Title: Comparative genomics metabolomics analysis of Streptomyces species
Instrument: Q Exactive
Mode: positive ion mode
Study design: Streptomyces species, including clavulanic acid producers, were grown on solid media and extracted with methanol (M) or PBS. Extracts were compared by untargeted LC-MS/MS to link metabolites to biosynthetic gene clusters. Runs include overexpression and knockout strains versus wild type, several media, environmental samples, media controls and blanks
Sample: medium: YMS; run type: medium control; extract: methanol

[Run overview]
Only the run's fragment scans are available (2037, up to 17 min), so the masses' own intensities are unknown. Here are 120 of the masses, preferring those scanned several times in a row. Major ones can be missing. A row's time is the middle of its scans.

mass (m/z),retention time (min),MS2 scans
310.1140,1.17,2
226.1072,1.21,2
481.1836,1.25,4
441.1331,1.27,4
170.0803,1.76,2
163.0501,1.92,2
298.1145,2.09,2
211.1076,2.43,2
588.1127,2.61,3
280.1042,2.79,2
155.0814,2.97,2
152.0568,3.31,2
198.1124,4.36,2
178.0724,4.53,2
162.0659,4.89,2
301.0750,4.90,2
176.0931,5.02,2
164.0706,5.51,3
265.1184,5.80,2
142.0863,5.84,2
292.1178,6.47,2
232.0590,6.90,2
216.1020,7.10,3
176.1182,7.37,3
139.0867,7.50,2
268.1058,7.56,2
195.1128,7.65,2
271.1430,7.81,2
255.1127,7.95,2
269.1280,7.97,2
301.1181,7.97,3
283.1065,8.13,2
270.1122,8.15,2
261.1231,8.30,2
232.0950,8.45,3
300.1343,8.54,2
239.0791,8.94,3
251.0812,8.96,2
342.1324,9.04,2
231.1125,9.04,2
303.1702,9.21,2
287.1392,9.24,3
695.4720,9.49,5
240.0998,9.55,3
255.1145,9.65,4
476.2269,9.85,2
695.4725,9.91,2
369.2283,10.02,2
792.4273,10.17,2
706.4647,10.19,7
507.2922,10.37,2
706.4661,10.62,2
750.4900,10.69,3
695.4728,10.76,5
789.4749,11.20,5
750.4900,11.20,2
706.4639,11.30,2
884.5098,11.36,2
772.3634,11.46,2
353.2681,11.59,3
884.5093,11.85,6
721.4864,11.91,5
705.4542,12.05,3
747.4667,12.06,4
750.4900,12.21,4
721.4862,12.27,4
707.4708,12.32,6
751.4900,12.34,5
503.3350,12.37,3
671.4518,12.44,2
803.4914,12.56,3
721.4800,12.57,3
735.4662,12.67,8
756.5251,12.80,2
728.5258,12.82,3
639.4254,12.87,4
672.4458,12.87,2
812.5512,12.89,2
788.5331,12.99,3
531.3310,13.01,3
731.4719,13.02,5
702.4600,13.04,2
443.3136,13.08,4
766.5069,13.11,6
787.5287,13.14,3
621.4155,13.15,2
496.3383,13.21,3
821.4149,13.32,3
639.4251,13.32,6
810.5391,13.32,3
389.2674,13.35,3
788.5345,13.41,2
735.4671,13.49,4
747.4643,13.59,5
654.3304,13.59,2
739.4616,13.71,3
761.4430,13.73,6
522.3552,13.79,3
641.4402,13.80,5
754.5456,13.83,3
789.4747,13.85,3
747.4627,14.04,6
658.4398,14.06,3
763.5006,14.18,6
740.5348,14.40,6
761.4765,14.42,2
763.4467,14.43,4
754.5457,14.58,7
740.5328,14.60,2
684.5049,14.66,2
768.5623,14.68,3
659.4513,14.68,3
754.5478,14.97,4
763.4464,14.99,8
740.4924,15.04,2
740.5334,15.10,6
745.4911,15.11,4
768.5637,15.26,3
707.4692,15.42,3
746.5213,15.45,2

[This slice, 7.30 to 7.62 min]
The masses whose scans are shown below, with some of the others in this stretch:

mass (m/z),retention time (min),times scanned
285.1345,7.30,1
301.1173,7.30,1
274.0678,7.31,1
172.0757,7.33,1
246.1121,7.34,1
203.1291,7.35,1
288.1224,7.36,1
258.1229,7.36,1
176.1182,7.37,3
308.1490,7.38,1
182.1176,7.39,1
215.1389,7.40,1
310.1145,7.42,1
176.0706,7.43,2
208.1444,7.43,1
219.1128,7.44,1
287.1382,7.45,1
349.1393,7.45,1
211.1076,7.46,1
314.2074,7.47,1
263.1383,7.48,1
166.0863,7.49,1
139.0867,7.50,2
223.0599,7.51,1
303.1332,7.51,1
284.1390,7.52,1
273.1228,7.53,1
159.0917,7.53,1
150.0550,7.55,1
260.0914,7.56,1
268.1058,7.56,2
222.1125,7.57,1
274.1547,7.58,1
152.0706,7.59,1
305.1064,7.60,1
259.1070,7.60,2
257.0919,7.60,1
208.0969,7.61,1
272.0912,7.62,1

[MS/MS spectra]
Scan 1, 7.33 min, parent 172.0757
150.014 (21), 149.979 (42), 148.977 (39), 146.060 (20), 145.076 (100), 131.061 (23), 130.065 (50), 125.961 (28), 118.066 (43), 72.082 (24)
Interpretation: Ion formula probably C11H10NO+. Possibly formed in the source. Some main peaks are unassigned, so the spectrum may be mixed.

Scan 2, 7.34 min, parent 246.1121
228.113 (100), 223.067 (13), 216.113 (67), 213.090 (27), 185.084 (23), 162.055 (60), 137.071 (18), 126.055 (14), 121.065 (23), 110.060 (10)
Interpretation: Small ions: 137.071 C7H9N2O+, 126.055 C6H8NO2+, 121.065 C8H9O+, 110.060 C6H8NO+. Formula: undetermined. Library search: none.

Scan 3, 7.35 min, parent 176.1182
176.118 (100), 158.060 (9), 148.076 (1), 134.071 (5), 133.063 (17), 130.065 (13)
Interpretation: C10H14N3+; most likely C10H13N3 as [M+H]+. No structure assigned. Confidence 0.78.
Assigned peaks:
  130.065 C9H8N+
  133.063 C7H7N3+•
  134.071 C7H8N3+
  176.118 precursor

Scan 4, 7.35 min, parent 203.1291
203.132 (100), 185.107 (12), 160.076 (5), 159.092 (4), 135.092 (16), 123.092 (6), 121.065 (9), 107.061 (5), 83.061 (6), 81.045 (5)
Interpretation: Small ions: 159.092 C10H11N2+, 135.092 C8H11N2+, 123.092 C7H11N2+, 107.061 C6H7N2+, 83.061 C4H7N2+, 81.045 C4H5N2+. Possible markers: 159.092 (tryptophan immonium). Formula: undetermined. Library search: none.

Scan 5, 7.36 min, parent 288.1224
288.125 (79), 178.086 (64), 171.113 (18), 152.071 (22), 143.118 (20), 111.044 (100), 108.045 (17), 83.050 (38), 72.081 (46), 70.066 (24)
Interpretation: Ion formula probably C16H18NO4+. A better scan would help confirm this. Confidence 0.69.
Assigned peaks:
  70.066 C4H8N+
  72.081 C4H10N+
  83.050 C5H7O+
  108.045 C6H6NO+
  111.044 C6H7O2+
  152.071 C8H10NO2+
  178.086 C10H12NO2+
  288.125 precursor

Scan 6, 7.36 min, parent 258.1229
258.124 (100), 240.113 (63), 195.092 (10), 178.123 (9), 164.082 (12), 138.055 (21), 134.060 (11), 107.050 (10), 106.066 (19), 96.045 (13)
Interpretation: Neutral losses: H2O to 240.113. Tentative formulas, best first: C14H16N3O2+, score 0.74. If right, neutral C14H15N3O2, [M+H]+. Assuming C14H16N3O2+: peaks explained: 240.113 C14H14N3O+, 195.092 C13H11N2+, 164.082 C8H10N3O+, 138.055 C7H8NO2+, 134.060 C8H8NO+, 107.050 C7H7O+, 106.066 C7H8N+, 96.045 C5H6NO+. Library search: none.

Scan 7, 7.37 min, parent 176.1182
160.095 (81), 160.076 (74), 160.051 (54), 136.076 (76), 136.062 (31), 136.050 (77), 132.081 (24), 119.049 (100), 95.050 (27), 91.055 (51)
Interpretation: Ion formula C10H14N3+; adduct and structure open. A better scan would help confirm this. Some main peaks are unassigned, so the spectrum may be mixed.

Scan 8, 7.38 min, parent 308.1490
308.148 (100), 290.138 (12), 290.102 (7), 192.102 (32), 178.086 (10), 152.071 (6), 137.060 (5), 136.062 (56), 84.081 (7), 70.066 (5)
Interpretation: Ion formula probably C16H22NO5+. This spectrum alone may not be enough to confirm it. Confidence 0.72.
Assigned peaks:
  70.066 C4H8N+
  84.081 C5H10N+
  137.060 C8H9O2+
  152.071 C8H10NO2+
  178.086 C10H12NO2+
  192.102 C11H14NO2+
  290.138 C16H20NO4+
  308.148 precursor

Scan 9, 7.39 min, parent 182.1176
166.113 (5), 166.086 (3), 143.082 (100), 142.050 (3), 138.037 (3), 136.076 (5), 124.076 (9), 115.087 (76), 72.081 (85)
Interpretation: C10H16NO2+; most likely C10H15NO2 as [M+H]+. No structure assigned. Some main peaks are unassigned, so the spectrum may be mixed.

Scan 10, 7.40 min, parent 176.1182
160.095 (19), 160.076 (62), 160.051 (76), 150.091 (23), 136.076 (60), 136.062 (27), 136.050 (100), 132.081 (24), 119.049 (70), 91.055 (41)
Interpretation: Ion formula C10H14N3+; adduct and structure open. A better scan would help confirm this. Some main peaks are unassigned, so the spectrum may be mixed.

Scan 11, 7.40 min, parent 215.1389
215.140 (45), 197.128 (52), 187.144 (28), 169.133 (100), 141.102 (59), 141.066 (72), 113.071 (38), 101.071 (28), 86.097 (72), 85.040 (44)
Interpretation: Ion formula C10H19N2O3+; adduct and structure open. Confidence 1.00.
Assigned peaks:
  85.040 C3H5N2O+
  86.097 C5H12N+
  101.071 C4H9N2O+
  113.071 C5H9N2O+
  141.066 C6H9N2O2+
  141.102 C7H13N2O+
  169.133 C9H17N2O+
  187.144 C9H19N2O2+
  197.128 C10H17N2O2+
  215.140 precursor

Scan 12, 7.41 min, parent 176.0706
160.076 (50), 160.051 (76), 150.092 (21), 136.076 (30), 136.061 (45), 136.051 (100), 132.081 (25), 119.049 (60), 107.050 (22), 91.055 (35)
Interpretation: Ion formula C10H10NO2+; adduct and structure open.

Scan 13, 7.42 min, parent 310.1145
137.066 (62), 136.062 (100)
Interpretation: C12H16N5O5+; most likely C12H15N5O5 as [M+H]+. No structure assigned. Confidence 0.72. Class: Purine nucleosides.
Assigned peaks:
  136.062 C5H6N5+
Chance of each structure for C12H15N5O5 [M+H]+:
  CC(=O)OCC1OC(n2cnc3c(N)ncnc32)C(O)C1O, p=0.31
  CCOC(=O)C1OC(n2cnc3c(N)ncnc32)C(O)C1O, p=0.10
  CC(=O)OC1C(O)C(CO)OC1n1cnc2c(N)ncnc21, p=0.06
  Nc1ncnc2c1ncn2C1OC(CCC(=O)O)C(O)C1O, p=0.04
  something else, p=0.49

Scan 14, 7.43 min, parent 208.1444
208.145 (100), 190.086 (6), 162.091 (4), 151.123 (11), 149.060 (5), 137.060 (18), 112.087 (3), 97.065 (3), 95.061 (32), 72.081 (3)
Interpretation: C11H18N3O+; most likely C11H17N3O as [M+H]+. No structure assigned. Confidence 0.82.
Assigned peaks:
  72.081 C4H10N+
  95.061 C5H7N2+
  112.087 C5H10N3+
  151.123 C9H15N2+
  162.091 C10H12NO+
  208.145 precursor

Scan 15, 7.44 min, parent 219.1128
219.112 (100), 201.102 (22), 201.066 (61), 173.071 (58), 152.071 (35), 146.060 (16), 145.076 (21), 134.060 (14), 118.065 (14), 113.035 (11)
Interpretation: Ion formula C12H15N2O2+; adduct and structure open. Confidence 0.99.
Assigned peaks:
  113.035 C4H5N2O2+
  118.065 C8H8N+
  134.060 C8H8NO+
  145.076 C9H9N2+
  146.060 C9H8NO+
  152.071 C8H10NO2+
  173.071 C10H9N2O+
  201.102 C12H13N2O+
  219.112 precursor

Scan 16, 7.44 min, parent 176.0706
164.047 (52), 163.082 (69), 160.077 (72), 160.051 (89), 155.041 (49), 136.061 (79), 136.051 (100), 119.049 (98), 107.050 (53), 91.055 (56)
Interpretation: Ion formula C10H10NO2+; adduct and structure open.

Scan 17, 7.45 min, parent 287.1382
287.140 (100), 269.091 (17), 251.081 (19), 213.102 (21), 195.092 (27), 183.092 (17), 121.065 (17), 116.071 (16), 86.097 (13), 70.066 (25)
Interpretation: Small ions: 121.065 C8H9O+, 116.071 C5H10NO2+, 86.097 C5H12N+. Possible markers: 86.097 (leucine or isoleucine immonium). Formula: undetermined. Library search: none.

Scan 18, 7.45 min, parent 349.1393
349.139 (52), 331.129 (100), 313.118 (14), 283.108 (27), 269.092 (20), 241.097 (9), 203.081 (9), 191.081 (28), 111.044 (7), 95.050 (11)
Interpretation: C17H21N2O6+; most likely C17H20N2O6 as [M+H]+. No structure assigned. Confidence 0.94.
Assigned peaks:
  95.050 C6H7O+
  111.044 C6H7O2+
  191.081 C10H11N2O2+
  203.081 C11H11N2O2+
  241.097 C14H13N2O2+
  269.092 C15H13N2O3+
  283.108 C16H15N2O3+
  313.118 C17H17N2O4+
  331.129 C17H19N2O5+
  349.139 precursor

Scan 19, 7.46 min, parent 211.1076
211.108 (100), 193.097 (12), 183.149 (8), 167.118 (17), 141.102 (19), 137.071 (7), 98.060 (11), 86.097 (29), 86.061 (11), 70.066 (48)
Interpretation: C10H15N2O3+; most likely C10H14N2O3 as [M+H]+. No structure assigned. Confidence 0.91. Class: Carboxylic acids and derivatives.
Assigned peaks:
  70.066 C4H8N+
  86.061 C4H8NO+
  86.097 C5H12N+
  98.060 C5H8NO+
  137.071 C7H9N2O+
  141.102 C7H13N2O+
  167.118 C9H15N2O+
  193.097 C10H13N2O2+
  211.108 precursor
Chance of each structure for C10H14N2O3 [M+H]+:
  Cyclic-Pro-hyp, O=C1C2CC(O)CN2C(=O)C2CCCN12, p=0.16
  Pelopurin A, O=C1C2CCCN2C(=O)C2(O)CCCN12, p=0.07
  O=C1C2C(O)CCN2C(=O)C2CCCN12 (in silico), p=0.05
  C=CCC1C(=O)N2CCCC2C(=O)N1O, p=0.04
  something else, p=0.68

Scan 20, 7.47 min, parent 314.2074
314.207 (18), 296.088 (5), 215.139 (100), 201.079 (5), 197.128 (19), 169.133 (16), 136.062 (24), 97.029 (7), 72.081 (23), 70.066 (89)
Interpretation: C15H28N3O4+; most likely C15H27N3O4 as [M+H]+. No structure assigned. Confidence 0.95.
Assigned peaks:
  70.066 C4H8N+
  72.081 C4H10N+
  97.029 C5H5O2+
  169.133 C9H17N2O+
  197.128 C10H17N2O2+
  215.139 C10H19N2O3+
  314.207 precursor
Chance of each structure for C15H27N3O4 [M+H]+:
  Val-Pro-Val, CC(C)C(N)C(=O)N1CCCC1C(=O)NC(C(=O)O)C(C)C, p=0.22
  Pro-Val-Val, CC(C)C(NC(=O)C(NC(=O)C1CCCN1)C(C)C)C(=O)O, p=0.08
  Val-Val-Pro, CC(C)C(N)C(=O)NC(C(=O)N1CCCC1C(=O)O)C(C)C, p=0.06
  something else, p=0.64

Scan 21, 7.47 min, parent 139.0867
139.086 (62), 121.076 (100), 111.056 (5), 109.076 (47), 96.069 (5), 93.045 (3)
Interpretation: C7H11N2O+; most likely C7H10N2O as [M+H]+. No structure assigned. Confidence 0.93.
Assigned peaks:
  109.076 C6H9N2+
  111.056 C5H7N2O+
  121.076 C7H9N2+
  139.086 precursor
Chance of each structure for C7H10N2O [M+H]+:
  2-(3-methylpyrazin-2-yl)ethanol, Cc1nccnc1CCO, p=0.30
  2-(6-methylpyrazin-2-yl)ethanol, Cc1cncc(CCO)n1, p=0.21
  2-(5-methylpyrazin-2-yl)ethanol, Cc1cnc(CCO)cn1, p=0.05
  3-(2-methyl-1H-imidazol-5-yl)prop-2-en-1-ol, Cc1ncc(C=CCO)[nH]1, p=0.03
  something else, p=0.41

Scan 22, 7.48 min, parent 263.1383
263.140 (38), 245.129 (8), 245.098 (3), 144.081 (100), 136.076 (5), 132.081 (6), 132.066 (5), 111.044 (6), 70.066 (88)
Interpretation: Tentatively Prolylyphenylalanine, O=C(O)C(Cc1ccccc1)NC(=O)C1CCCN1 or a related isomer (C14H18N2O3, [M+H]+). A better scan would help confirm this. Confidence 0.65.
Assigned peaks:
  70.066 C4H8N+
  111.044 C6H7O2+
  132.066 C5H10NO3+
  132.081 C9H10N+
  136.076 C8H10NO+
  144.081 C10H10N+
  245.129 C14H17N2O2+
  263.140 precursor

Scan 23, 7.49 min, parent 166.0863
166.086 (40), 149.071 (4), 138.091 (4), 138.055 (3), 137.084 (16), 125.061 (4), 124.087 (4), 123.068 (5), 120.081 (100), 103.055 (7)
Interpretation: C9H12NO2+; most likely C9H11NO2 as [M+H]+. No structure assigned. Confidence 0.95.
Assigned peaks:
  103.055 C8H7+
  120.081 C8H10N+
  137.084 C8H11NO+•
  138.091 C8H12NO+
  166.086 precursor
Chance of each structure for C9H11NO2 [M+H]+:
  Phenylalanine, NC(Cc1ccccc1)C(=O)O, p=0.18
  something else, p=0.82

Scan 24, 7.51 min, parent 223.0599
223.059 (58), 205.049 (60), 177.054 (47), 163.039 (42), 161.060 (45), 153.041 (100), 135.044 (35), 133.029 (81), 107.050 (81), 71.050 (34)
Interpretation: C11H11O5+; most likely C11H10O5 as [M+H]+. No structure assigned. Confidence 0.84.
Assigned peaks:
  71.050 C4H7O+
  107.050 C7H7O+
  133.029 C8H5O2+
  135.044 C8H7O2+
  161.060 C10H9O2+
  163.039 C9H7O3+
  177.054 C10H9O3+
  205.049 C11H9O4+
  223.059 precursor

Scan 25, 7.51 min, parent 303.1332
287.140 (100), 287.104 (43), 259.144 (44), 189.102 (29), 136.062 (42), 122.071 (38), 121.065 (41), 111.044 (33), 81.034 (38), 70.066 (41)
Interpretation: Neutral losses: CO2 to 259.144. Small ions: 136.062 C5H6N5+, 122.071 C6H8N3+, 121.065 C8H9O+, 111.044 C6H7O2+, 81.034 C5H5O+. Possible markers: 136.062 (protonated adenine). Tentative formulas, best first: C16H19N2O4+, score 0.24. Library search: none.

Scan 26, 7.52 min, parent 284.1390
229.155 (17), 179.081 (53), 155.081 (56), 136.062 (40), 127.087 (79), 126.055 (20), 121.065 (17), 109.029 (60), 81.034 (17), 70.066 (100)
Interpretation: Ion formula probably C16H18N3O2+. A better scan would help confirm this. Confidence 0.88.
Assigned peaks:
  70.066 C4H8N+
  81.034 C5H5O+
  109.029 C6H5O2+
  121.065 C8H9O+
  126.055 C6H8NO2+
  127.087 C6H11N2O+
  155.081 C7H11N2O2+
  179.081 C9H11N2O2+

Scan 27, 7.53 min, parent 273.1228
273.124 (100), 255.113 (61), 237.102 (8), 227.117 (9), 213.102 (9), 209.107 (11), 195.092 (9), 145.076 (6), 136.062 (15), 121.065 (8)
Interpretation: Ion formula probably C15H17N2O3+. Confidence 0.60.
Assigned peaks:
  121.065 C8H9O+
  145.076 C9H9N2+
  195.092 C13H11N2+
  209.107 C14H13N2+
  213.102 C13H13N2O+
  227.117 C14H15N2O+
  237.102 C15H13N2O+
  255.113 C15H15N2O2+
  273.124 precursor

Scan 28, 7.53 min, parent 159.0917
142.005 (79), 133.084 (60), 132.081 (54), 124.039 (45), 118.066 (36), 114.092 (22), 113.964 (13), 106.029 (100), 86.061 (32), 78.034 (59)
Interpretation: Ion formula probably C10H11N2+. Some main peaks are unassigned, so the spectrum may be mixed.

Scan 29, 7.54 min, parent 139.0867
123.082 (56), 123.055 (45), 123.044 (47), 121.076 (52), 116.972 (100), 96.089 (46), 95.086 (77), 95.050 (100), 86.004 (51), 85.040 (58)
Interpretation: Ion formula probably C7H11N2O+.

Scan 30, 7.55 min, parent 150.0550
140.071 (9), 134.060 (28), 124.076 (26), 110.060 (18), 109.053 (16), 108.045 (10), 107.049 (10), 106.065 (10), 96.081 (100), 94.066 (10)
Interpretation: Ion formula C8H8NO2+; adduct and structure open. Some main peaks are unassigned, so the spectrum may be mixed.

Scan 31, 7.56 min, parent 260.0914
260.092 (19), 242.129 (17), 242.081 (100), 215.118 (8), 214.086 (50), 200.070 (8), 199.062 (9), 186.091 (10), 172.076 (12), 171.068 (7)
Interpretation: C14H14NO4+; most likely C14H13NO4 as [M+H]+. No structure assigned. Confidence 0.92.
Assigned peaks:
  172.076 C11H10NO+
  186.091 C12H12NO+
  200.070 C12H10NO2+
  214.086 C13H12NO2+
  242.081 C14H12NO3+
  260.092 precursor

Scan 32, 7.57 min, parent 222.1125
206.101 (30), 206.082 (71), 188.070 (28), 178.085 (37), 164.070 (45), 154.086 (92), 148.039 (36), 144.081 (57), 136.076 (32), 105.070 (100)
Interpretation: C12H16NO3+; most likely C12H15NO3 as [M+H]+. No structure assigned. Confidence 0.88.
Assigned peaks:
  105.070 C8H9+
  136.076 C8H10NO+
  144.081 C10H10N+
  148.039 C8H6NO2+
  154.086 C8H12NO2+
  164.070 C9H10NO2+
  206.082 C11H12NO3+

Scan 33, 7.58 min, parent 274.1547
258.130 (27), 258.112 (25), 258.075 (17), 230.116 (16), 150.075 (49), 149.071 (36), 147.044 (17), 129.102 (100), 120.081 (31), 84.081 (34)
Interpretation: Small ions: 129.102 C6H13N2O+, 120.081 C8H10N+, 84.081 C5H10N+. Possible markers: 120.081 (phenylalanine immonium), 84.081 (lysine or pipecolate immonium). Formula: undetermined. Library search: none.

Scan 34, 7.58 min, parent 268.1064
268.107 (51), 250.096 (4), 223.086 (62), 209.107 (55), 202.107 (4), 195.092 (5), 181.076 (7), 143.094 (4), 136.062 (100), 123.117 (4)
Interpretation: Neutral losses: CH3NO to 223.086. Small ions: 136.062 C5H6N5+. Possible markers: 136.062 (protonated adenine). Formula: undetermined. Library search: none.

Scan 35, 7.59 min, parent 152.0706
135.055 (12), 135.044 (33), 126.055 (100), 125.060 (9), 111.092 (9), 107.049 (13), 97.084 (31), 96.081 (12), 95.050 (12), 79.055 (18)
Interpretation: Ion formula C8H10NO2+; adduct and structure open. Confidence 1.00.
Assigned peaks:
  79.055 C6H7+
  95.050 C6H7O+
  96.081 C6H10N+
  107.049 C7H7O+
  125.060 C7H9O2+
  126.055 C6H8NO2+
  135.044 C8H7O2+

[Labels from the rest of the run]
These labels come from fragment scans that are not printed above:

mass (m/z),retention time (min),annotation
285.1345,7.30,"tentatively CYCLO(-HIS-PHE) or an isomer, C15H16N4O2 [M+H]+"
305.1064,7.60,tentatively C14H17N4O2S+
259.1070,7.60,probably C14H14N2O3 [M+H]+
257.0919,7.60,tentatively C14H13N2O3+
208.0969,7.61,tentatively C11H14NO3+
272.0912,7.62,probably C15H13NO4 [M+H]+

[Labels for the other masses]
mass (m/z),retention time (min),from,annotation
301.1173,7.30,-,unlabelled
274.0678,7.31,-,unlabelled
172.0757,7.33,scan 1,tentatively C11H10NO+ (the spectrum may be mixed)
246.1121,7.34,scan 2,unlabelled
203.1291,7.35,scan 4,unlabelled
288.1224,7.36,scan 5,tentatively C16H18NO4+
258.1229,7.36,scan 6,unlabelled
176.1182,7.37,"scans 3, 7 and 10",probably C10H13N3 [M+H]+
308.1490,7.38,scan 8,tentatively C16H22NO5+
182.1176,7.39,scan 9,probably C10H15NO2 [M+H]+ (the spectrum may be mixed)
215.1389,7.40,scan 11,C10H19N2O3+
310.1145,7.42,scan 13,probably C12H15N5O5 [M+H]+
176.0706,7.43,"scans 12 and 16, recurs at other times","probably C10H10NO2+ (perhaps background, or a peak's tail)"
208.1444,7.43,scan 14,probably C11H17N3O [M+H]+
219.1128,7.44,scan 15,C12H15N2O2+
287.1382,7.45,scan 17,unlabelled
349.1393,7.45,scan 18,probably C17H20N2O6 [M+H]+
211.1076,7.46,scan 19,probably C10H14N2O3 [M+H]+
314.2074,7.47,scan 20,probably C15H27N3O4 [M+H]+
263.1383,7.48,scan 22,"tentatively Prolylyphenylalanine or an isomer, C14H18N2O3 [M+H]+"
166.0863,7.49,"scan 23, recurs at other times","probably C9H11NO2 [M+H]+ (perhaps background, or a peak's tail)"
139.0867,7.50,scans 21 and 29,probably C7H10N2O [M+H]+
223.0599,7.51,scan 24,probably C11H10O5 [M+H]+
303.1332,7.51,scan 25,unlabelled
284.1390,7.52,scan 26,tentatively C16H18N3O2+
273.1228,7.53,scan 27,tentatively C15H17N2O3+
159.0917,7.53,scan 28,tentatively C10H11N2+ (the spectrum may be mixed)
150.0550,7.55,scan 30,probably C8H8NO2+ (the spectrum may be mixed)
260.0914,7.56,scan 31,probably C14H13NO4 [M+H]+
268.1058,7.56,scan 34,unlabelled
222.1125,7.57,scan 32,probably C12H15NO3 [M+H]+
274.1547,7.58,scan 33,unlabelled
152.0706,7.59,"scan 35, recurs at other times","C8H10NO2+ (perhaps background, or a peak's tail)"